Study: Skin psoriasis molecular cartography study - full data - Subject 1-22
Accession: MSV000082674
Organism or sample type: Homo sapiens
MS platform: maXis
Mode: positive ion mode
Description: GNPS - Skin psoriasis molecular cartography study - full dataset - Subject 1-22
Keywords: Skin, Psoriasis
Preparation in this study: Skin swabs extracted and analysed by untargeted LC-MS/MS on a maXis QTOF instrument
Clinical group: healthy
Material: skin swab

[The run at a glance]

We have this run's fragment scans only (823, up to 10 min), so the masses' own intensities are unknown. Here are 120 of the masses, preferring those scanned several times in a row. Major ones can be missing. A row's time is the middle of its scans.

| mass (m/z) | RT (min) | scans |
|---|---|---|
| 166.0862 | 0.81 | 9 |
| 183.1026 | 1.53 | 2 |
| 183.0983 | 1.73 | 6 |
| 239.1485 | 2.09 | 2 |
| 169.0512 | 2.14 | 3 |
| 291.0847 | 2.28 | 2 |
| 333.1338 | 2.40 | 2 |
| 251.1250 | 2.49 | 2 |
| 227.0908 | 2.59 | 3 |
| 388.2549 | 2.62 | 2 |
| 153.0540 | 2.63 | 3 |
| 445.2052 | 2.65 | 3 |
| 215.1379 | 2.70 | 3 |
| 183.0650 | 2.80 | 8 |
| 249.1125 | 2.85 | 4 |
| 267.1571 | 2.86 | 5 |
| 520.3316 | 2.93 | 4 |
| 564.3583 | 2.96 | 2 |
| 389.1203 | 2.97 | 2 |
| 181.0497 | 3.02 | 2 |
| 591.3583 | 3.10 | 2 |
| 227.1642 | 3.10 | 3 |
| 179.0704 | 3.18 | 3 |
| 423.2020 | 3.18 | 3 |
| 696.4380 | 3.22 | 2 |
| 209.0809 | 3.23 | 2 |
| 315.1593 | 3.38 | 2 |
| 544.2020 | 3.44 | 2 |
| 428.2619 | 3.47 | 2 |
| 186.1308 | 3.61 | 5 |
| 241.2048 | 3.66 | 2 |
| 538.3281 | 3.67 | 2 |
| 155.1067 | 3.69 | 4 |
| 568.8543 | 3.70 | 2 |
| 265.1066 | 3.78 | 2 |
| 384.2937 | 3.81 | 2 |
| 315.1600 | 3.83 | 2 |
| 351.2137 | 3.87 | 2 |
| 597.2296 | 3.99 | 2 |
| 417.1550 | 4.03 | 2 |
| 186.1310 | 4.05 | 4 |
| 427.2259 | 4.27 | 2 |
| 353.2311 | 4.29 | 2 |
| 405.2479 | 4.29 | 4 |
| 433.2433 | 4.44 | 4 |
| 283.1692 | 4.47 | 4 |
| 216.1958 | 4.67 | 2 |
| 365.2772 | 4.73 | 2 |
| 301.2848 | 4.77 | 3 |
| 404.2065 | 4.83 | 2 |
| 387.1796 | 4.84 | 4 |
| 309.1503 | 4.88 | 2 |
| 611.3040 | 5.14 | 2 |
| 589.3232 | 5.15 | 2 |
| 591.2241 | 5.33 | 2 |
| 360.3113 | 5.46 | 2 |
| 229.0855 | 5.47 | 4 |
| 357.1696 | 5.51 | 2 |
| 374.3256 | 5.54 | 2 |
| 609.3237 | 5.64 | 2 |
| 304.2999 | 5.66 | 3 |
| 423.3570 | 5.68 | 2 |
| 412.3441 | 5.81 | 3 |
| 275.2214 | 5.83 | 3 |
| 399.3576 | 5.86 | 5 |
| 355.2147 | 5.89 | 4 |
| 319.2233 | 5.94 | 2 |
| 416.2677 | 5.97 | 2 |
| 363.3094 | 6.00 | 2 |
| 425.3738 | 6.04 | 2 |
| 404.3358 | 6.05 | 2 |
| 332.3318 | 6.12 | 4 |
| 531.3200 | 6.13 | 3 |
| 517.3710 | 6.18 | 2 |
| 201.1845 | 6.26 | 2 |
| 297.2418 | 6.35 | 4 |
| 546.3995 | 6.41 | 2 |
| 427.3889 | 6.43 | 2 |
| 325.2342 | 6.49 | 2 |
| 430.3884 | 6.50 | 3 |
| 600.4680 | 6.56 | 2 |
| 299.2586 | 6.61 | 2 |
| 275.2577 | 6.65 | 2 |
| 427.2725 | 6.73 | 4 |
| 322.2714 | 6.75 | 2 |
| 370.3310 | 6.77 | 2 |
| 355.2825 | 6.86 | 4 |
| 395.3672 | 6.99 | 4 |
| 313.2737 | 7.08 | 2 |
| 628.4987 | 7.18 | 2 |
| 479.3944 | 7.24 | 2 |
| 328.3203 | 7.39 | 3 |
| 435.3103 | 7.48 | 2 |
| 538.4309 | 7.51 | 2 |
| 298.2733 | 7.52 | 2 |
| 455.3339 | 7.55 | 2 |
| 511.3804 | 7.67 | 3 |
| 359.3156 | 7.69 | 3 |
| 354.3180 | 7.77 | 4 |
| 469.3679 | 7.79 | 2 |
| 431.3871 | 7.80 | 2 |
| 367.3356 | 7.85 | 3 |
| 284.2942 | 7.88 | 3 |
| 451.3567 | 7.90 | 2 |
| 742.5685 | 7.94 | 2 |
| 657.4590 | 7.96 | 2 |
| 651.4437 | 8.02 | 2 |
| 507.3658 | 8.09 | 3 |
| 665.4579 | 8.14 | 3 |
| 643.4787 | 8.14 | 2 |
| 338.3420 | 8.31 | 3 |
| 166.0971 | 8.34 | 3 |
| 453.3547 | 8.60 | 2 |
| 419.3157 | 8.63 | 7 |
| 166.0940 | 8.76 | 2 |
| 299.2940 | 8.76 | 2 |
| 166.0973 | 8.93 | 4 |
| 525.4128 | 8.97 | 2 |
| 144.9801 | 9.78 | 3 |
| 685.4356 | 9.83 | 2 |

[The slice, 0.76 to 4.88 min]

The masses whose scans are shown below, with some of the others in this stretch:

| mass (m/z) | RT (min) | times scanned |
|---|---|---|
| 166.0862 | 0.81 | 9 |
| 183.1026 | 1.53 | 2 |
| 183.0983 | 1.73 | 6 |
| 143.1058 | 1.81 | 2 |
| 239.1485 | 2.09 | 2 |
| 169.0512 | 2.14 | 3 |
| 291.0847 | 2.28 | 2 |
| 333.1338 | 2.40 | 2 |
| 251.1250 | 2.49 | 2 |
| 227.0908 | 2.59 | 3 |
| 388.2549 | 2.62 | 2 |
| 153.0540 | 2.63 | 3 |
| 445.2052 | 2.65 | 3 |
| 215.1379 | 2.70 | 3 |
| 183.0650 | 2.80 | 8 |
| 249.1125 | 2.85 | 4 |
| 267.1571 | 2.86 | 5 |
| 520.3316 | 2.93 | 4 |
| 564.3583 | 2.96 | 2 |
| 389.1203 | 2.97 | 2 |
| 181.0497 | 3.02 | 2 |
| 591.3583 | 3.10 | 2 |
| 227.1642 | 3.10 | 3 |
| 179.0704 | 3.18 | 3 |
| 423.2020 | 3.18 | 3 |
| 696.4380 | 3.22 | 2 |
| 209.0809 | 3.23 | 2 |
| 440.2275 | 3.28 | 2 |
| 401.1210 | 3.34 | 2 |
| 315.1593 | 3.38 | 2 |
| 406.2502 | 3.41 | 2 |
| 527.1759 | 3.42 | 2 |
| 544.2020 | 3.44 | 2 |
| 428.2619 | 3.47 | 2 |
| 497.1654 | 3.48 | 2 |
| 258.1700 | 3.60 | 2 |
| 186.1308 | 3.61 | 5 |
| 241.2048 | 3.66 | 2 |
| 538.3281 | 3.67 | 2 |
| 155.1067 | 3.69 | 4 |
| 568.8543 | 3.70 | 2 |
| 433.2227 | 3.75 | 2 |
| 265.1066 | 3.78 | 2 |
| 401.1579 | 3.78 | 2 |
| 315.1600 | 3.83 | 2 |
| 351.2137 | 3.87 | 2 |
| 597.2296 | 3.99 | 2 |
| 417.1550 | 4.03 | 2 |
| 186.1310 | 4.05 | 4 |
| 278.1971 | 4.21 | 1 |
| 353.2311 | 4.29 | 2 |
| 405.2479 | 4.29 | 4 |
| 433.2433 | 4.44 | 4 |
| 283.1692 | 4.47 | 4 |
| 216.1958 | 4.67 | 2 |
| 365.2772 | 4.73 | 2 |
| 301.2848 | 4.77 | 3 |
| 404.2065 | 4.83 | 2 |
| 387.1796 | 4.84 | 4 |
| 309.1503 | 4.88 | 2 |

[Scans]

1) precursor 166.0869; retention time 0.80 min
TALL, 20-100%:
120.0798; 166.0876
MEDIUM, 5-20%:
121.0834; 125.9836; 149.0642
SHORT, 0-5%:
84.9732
Ion C9H12NO2+, likely [M+H]+ of C9H11NO2; structure open.
Peak formulas, by exact mass: 120.0798 C8H10N+; 166.0876 C9H12NO2+ (precursor)
Possible structures for C9H11NO2 [M+H]+ (probability): Phenylalanine, NC(Cc1ccccc1)C(=O)O, p=0.36; 4,5-bis(ethenyl)-2,3-dihydro-1H-pyrrole-2-carboxylic acid, C=CC1=C(C=C)NC(C(=O)O)C1, p=0.03; none of these, p=0.61

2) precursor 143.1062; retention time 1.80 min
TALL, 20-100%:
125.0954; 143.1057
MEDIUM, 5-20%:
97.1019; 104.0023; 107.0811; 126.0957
Ion C8H15O2+, likely [M+H]+ of C8H14O2; structure open.
Peak formulas, by exact mass: 97.1019 C7H13+; 125.0954 C8H13O+; 143.1057 C8H15O2+ (precursor)
Possible structures for C8H14O2 [M+H]+ (probability): CCCC1CCCC(=O)O1, p=0.28; none of these, p=0.72

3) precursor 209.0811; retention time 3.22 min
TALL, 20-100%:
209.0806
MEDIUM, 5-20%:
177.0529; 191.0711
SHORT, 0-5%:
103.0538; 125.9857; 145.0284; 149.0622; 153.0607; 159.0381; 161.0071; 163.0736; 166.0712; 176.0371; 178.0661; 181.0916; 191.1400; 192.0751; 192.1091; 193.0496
Ion C11H13O4+, likely [M+H]+ of C11H12O4; structure open.

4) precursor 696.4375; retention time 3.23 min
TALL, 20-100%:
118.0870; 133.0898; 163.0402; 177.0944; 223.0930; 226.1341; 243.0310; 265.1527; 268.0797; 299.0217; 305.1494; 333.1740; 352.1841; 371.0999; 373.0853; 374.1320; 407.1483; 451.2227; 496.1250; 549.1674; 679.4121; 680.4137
The ion is C30H66NO16+. This scan alone may not settle the call.

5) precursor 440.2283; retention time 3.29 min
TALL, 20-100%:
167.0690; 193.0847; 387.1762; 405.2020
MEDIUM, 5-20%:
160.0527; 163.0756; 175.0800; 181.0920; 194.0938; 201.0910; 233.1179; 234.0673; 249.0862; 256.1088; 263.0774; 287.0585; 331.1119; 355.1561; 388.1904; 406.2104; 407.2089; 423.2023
Best ion formula, uncertain: C22H34NO8+.
Peak formulas, by exact mass: 163.0756 C10H11O2+; 167.0690 C9H11O3+; 193.0847 C11H13O3+; 201.0910 C13H13O2+; 233.1179 C14H17O3+; 234.0673 C16H10O2+•; 263.0774 C10H15O8+; 355.1561 C21H23O5+; 388.1904 C22H28O6+•; 423.2023 C22H31O8+
Possible structures for C22H30O8 [M+NH4]+ (probability): 5,5'-Dimethoxysecoisolariciresinol, COc1cc(CC(CO)C(CO)Cc2cc(OC)c(O)c(OC)c2)cc(OC)c1O, p=0.38; none of these, p=0.62

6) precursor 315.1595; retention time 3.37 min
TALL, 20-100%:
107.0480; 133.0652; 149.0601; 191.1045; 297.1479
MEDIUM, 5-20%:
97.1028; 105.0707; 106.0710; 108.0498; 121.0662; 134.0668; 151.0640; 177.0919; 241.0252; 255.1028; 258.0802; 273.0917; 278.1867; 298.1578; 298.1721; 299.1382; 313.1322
The ion is C19H23O4+. Likely class: Diarylheptanoids. May be an in-source fragment.
Peak formulas, by exact mass: 105.0707 C8H9+; 107.0480 C7H7O+; 133.0652 C9H9O+; 149.0601 C9H9O2+; 177.0919 C11H13O2+; 255.1028 C16H15O3+; 297.1479 C19H21O3+

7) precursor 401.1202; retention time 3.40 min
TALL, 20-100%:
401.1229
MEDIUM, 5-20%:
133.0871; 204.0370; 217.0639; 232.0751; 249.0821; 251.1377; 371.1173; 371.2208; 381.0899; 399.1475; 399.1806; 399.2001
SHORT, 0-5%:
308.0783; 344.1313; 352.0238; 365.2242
Best ion formula, uncertain: C16H26KO9+. Another ion of the same compound would help confirm this.

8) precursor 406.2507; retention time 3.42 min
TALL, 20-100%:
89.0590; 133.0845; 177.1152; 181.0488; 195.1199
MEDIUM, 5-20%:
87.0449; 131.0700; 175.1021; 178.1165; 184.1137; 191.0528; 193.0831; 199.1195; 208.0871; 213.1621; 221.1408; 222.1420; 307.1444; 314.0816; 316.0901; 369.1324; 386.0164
Small ions: 89.0590 C4H9O2+, 87.0449 C4H7O2+. No formula scored well. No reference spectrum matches.

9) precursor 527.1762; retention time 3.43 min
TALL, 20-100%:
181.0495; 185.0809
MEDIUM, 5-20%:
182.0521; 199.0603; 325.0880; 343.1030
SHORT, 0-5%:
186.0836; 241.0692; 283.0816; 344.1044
Tentatively COc1cc(C(=O)OCC2OC(Oc3cc(OC)c(OC)c(OC)c3)C(O)C(O)C2O)cc(OC)c1O or a related isomer (C24H30O13, [M+H]+).
Peak formulas, by exact mass: 181.0495 C9H9O4+; 185.0809 C9H13O4+; 199.0603 C9H11O5+; 343.1030 C15H19O9+
Possible structures for C24H30O13 [M+H]+ (probability): COc1cc(C(=O)OCC2OC(Oc3cc(OC)c(OC)c(OC)c3)C(O)C(O)C2O)cc(OC)c1O, p=0.12; COc1cc(OC)c(OC2OC(COC(=O)c3cc(OC)c(O)c(OC)c3)C(O)C(O)C2O)c(OC)c1 (in silico), p=0.04; none of these, p=0.84

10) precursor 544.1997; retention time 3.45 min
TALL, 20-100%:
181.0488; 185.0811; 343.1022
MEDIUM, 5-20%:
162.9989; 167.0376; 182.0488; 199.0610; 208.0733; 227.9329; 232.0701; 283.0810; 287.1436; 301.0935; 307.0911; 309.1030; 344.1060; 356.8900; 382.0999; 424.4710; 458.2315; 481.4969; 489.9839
Appears at about the same time as scan 9, and the two masses fit one molecule, C24H30O13, as [M+H]+ there and [M+NH4]+ here. So this ion is probably C24H34NO13+.
Peak formulas, by exact mass: 181.0488 C9H9O4+; 185.0811 C9H13O4+; 199.0610 C9H11O5+; 283.0810 C13H15O7+; 287.1436 C21H19O+; 343.1022 C15H19O9+; 382.0999 C13H20NO12+
Possible structures for C24H30O13 [M+NH4]+ (probability): COc1cc(C(=O)OCC2OC(Oc3cc(OC)c(OC)c(OC)c3)C(O)C(O)C2O)cc(OC)c1O, p=0.21; none of these, p=0.79

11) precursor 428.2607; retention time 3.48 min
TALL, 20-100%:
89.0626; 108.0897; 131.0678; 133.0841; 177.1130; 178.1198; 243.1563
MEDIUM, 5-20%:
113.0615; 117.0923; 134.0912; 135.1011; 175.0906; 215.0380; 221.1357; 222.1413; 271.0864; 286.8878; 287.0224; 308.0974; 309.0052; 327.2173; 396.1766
Best ion formula, uncertain: C22H38NO7+. This scan alone may not settle the call. Much of the strong signal is not assigned to this ion.

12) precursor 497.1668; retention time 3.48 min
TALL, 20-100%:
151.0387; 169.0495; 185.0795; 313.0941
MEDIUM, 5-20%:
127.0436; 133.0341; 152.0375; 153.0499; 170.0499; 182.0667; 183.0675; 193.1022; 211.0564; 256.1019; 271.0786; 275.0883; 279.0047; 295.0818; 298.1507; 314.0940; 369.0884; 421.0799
Ion C23H29O12+, likely [M+H]+ of C23H28O12; structure open. This scan alone may not settle the call.
Peak formulas, by exact mass: 151.0387 C8H7O3+; 169.0495 C8H9O4+; 185.0795 C9H13O4+; 193.1022 C15H13+; 295.0818 C14H15O7+; 314.0940 C21H14O3+•
Possible structures for C23H28O12 [M+H]+ (probability): COc1cc(C(=O)OCC2OC(Oc3cc(OC)c(OC)c(OC)c3)C(O)C(O)C2O)ccc1O, p=0.12; none of these, p=0.88

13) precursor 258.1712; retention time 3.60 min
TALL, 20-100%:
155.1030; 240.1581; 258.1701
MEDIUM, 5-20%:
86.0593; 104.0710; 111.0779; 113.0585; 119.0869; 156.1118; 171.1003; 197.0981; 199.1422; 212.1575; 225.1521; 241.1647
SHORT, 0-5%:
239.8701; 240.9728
Best ion formula, uncertain: C13H24NO4+. This scan alone may not settle the call.

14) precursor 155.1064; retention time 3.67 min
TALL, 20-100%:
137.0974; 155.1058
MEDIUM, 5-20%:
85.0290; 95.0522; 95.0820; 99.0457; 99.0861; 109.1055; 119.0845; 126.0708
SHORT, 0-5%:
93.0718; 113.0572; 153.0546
The ion is C9H15O2+. This scan alone may not settle the call.

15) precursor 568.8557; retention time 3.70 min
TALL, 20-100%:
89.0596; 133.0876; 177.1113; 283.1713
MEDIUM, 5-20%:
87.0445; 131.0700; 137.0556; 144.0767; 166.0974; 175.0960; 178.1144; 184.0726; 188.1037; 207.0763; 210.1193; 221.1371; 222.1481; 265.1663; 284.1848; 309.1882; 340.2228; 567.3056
Small ions: 89.0596 C4H9O2+, 87.0445 C4H7O2+. No formula scored well. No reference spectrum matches.

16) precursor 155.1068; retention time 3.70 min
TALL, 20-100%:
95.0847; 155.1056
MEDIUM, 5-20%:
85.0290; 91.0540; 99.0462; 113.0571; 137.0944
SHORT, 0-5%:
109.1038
Ion C9H15O2+, likely [M+H]+ of C9H14O2; structure open.
Peak formulas, by exact mass: 85.0290 C4H5O2+; 91.0540 C7H7+; 95.0847 C7H11+; 155.1056 C9H15O2+ (precursor)

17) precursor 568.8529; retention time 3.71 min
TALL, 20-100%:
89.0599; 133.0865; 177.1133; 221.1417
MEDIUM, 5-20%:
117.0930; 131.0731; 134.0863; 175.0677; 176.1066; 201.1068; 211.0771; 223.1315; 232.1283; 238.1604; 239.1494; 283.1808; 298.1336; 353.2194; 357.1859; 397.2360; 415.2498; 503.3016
Small ions: 133.0865 C6H13O3+, 89.0599 C4H9O2+. No formula scored well. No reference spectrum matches.

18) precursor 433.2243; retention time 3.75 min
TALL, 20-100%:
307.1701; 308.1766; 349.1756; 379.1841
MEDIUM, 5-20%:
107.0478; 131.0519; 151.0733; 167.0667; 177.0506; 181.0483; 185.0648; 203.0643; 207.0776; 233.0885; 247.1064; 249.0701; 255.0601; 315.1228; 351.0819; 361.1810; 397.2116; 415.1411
Best ion formula, uncertain: C24H33O7+. This scan alone may not settle the call.

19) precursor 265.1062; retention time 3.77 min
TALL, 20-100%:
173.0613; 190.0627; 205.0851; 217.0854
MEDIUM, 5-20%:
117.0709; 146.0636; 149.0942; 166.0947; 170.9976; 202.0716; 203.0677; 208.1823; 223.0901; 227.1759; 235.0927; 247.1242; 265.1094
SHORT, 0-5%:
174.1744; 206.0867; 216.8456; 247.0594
Ion C14H17O5+, likely [M+H]+ of C14H16O5; structure open. This scan alone may not settle the call.
Peak formulas, by exact mass: 117.0709 C9H9+; 190.0627 C11H10O3+•; 205.0851 C12H13O3+; 217.0854 C13H13O3+; 265.1094 C14H17O5+ (precursor)

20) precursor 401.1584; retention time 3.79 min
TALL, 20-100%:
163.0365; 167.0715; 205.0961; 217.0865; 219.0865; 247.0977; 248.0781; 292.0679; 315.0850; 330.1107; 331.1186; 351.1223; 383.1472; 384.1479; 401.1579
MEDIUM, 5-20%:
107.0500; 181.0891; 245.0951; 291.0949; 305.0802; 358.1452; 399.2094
The ion is C22H25O7+.

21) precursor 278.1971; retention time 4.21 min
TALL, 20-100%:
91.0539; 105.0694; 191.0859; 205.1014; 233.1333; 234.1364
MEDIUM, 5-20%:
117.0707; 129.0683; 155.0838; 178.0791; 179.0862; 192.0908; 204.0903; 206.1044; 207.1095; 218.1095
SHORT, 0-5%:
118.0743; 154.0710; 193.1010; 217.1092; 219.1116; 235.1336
No formula scored well. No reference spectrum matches.

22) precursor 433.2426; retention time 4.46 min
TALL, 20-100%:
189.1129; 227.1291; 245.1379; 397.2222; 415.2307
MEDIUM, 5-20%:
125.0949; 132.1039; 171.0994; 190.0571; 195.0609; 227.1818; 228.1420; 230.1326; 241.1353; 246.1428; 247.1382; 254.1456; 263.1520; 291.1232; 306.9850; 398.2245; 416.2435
Best ion formula, uncertain: C21H37O9+.
Peak formulas, by exact mass: 125.0949 C8H13O+; 189.1129 C9H17O4+; 227.1291 C12H19O4+; 245.1379 C12H21O5+; 397.2222 C21H33O7+; 415.2307 C21H35O8+

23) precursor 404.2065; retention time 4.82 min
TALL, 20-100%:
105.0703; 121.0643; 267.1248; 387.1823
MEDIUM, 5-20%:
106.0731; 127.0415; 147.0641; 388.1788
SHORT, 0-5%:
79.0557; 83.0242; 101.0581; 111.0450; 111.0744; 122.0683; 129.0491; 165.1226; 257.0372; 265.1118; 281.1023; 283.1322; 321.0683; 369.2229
The ion is C22H30NO6+.
Peak formulas, by exact mass: 105.0703 C8H9+; 121.0643 C8H9O+; 147.0641 C6H11O4+; 267.1248 C17H17NO2+•; 387.1823 C22H27O6+

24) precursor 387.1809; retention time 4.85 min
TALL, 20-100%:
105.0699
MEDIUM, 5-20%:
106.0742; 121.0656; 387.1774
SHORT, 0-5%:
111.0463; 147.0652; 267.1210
Ion C22H27O6+, likely [M+H]+ of C22H26O6; structure open.
Peak formulas, by exact mass: 105.0699 C8H9+; 121.0656 C8H9O+; 147.0652 C6H11O4+; 267.1210 C14H19O5+; 387.1774 C22H27O6+ (precursor)
Possible structures for C22H26O6 [M+H]+ (probability): Cc1ccc(C2OC3COC(c4ccc(C)cc4)OC3C(C(O)CO)O2)cc1, p=0.51; Cc1ccc(C2OCC(C3OC(c4ccc(C)cc4)OC3C(O)CO)O2)cc1, p=0.05; Cc1ccc(C2OCC(C(O)C(O)C3COC(c4ccc(C)cc4)O3)O2)cc1, p=0.04; none of these, p=0.40

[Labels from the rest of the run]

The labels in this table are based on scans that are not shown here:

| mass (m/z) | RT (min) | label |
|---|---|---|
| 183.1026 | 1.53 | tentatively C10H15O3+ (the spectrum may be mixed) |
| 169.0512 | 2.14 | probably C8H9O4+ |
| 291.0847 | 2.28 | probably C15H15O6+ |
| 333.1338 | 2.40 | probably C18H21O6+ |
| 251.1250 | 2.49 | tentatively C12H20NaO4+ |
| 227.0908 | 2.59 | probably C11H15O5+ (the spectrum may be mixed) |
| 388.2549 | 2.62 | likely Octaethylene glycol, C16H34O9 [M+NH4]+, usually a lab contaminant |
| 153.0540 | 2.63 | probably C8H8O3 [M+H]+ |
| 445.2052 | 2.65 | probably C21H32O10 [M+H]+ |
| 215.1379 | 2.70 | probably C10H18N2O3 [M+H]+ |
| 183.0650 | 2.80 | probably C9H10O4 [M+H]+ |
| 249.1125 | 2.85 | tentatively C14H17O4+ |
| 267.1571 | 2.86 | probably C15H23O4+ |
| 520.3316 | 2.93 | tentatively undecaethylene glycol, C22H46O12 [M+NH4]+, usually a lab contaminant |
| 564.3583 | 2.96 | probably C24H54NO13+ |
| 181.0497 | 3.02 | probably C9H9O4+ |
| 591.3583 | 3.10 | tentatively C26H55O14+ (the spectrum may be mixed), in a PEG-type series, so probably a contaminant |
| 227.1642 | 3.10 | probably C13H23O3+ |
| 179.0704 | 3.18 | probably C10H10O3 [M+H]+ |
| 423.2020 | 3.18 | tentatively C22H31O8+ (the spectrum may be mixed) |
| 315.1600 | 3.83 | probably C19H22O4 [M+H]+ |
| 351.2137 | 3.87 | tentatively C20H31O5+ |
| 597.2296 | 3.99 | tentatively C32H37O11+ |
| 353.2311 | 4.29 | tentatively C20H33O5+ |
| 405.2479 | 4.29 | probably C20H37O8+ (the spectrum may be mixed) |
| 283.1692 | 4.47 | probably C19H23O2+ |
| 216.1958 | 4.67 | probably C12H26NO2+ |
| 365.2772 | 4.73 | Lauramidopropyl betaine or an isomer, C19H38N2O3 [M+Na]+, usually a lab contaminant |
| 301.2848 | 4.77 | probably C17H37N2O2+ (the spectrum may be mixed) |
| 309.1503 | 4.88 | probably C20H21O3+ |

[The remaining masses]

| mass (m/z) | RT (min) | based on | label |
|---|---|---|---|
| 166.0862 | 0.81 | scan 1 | probably C9H11NO2 [M+H]+ |
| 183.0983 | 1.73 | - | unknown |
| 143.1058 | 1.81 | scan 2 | probably C8H14O2 [M+H]+ |
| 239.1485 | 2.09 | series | likely a PEG-type polymer or detergent, in a series with steps of C2H4O |
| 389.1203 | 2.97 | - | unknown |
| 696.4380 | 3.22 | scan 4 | probably C30H66NO16+ |
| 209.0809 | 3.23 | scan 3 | probably C11H12O4 [M+H]+ |
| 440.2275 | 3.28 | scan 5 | tentatively C22H34NO8+ |
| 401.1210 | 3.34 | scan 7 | tentatively C16H26KO9+ |
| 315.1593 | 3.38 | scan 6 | C19H23O4+ |
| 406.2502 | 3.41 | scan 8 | unknown |
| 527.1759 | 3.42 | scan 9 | tentatively COc1cc(C(=O)OCC2OC(Oc3cc(OC)c(OC)c(OC)c3)C(O)C(O)C2O)cc(OC)c1O or an isomer, C24H30O13 [M+H]+ |
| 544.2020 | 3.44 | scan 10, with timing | probably [M+NH4]+ of the molecule that gives 527.1759 (C24H30O13) |
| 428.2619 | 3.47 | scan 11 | tentatively C22H38NO7+ (the spectrum may be mixed), in a PEG-type series, so probably a contaminant |
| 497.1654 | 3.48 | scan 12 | probably C23H28O12 [M+H]+ |
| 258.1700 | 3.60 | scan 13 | tentatively C13H24NO4+ |
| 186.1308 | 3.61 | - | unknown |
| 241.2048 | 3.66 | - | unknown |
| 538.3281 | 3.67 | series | likely a PEG-type polymer or detergent, in a series with steps of C2H4O |
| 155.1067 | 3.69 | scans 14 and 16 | probably C9H14O2 [M+H]+ |
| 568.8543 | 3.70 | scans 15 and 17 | unknown |
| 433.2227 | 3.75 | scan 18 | tentatively C24H33O7+ |
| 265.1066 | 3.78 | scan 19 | probably C14H16O5 [M+H]+ |
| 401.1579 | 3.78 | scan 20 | probably C22H25O7+ |
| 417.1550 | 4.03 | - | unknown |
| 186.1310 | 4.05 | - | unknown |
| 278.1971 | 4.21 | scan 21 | unknown |
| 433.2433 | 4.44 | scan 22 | tentatively C21H37O9+ |
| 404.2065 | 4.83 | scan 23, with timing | probably [M+NH4]+ of the molecule that gives 387.1796 (C22H26O6) |
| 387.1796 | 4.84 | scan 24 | probably C22H26O6 [M+H]+ |

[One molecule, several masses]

- At 3.42 min, 2 masses probably come from one molecule, tentatively COc1cc(C(=O)OCC2OC(Oc3cc(OC)c(OC)c(OC)c3)C(O)C(O)C2O)cc(OC)c1O or an isomer (C24H30O13): 527.1759 [M+H]+ and 544.2020 [M+NH4]+.
- At 4.84 min, 2 masses probably come from one molecule, C22H26O6: 387.1796 [M+H]+ and 404.2065 [M+NH4]+.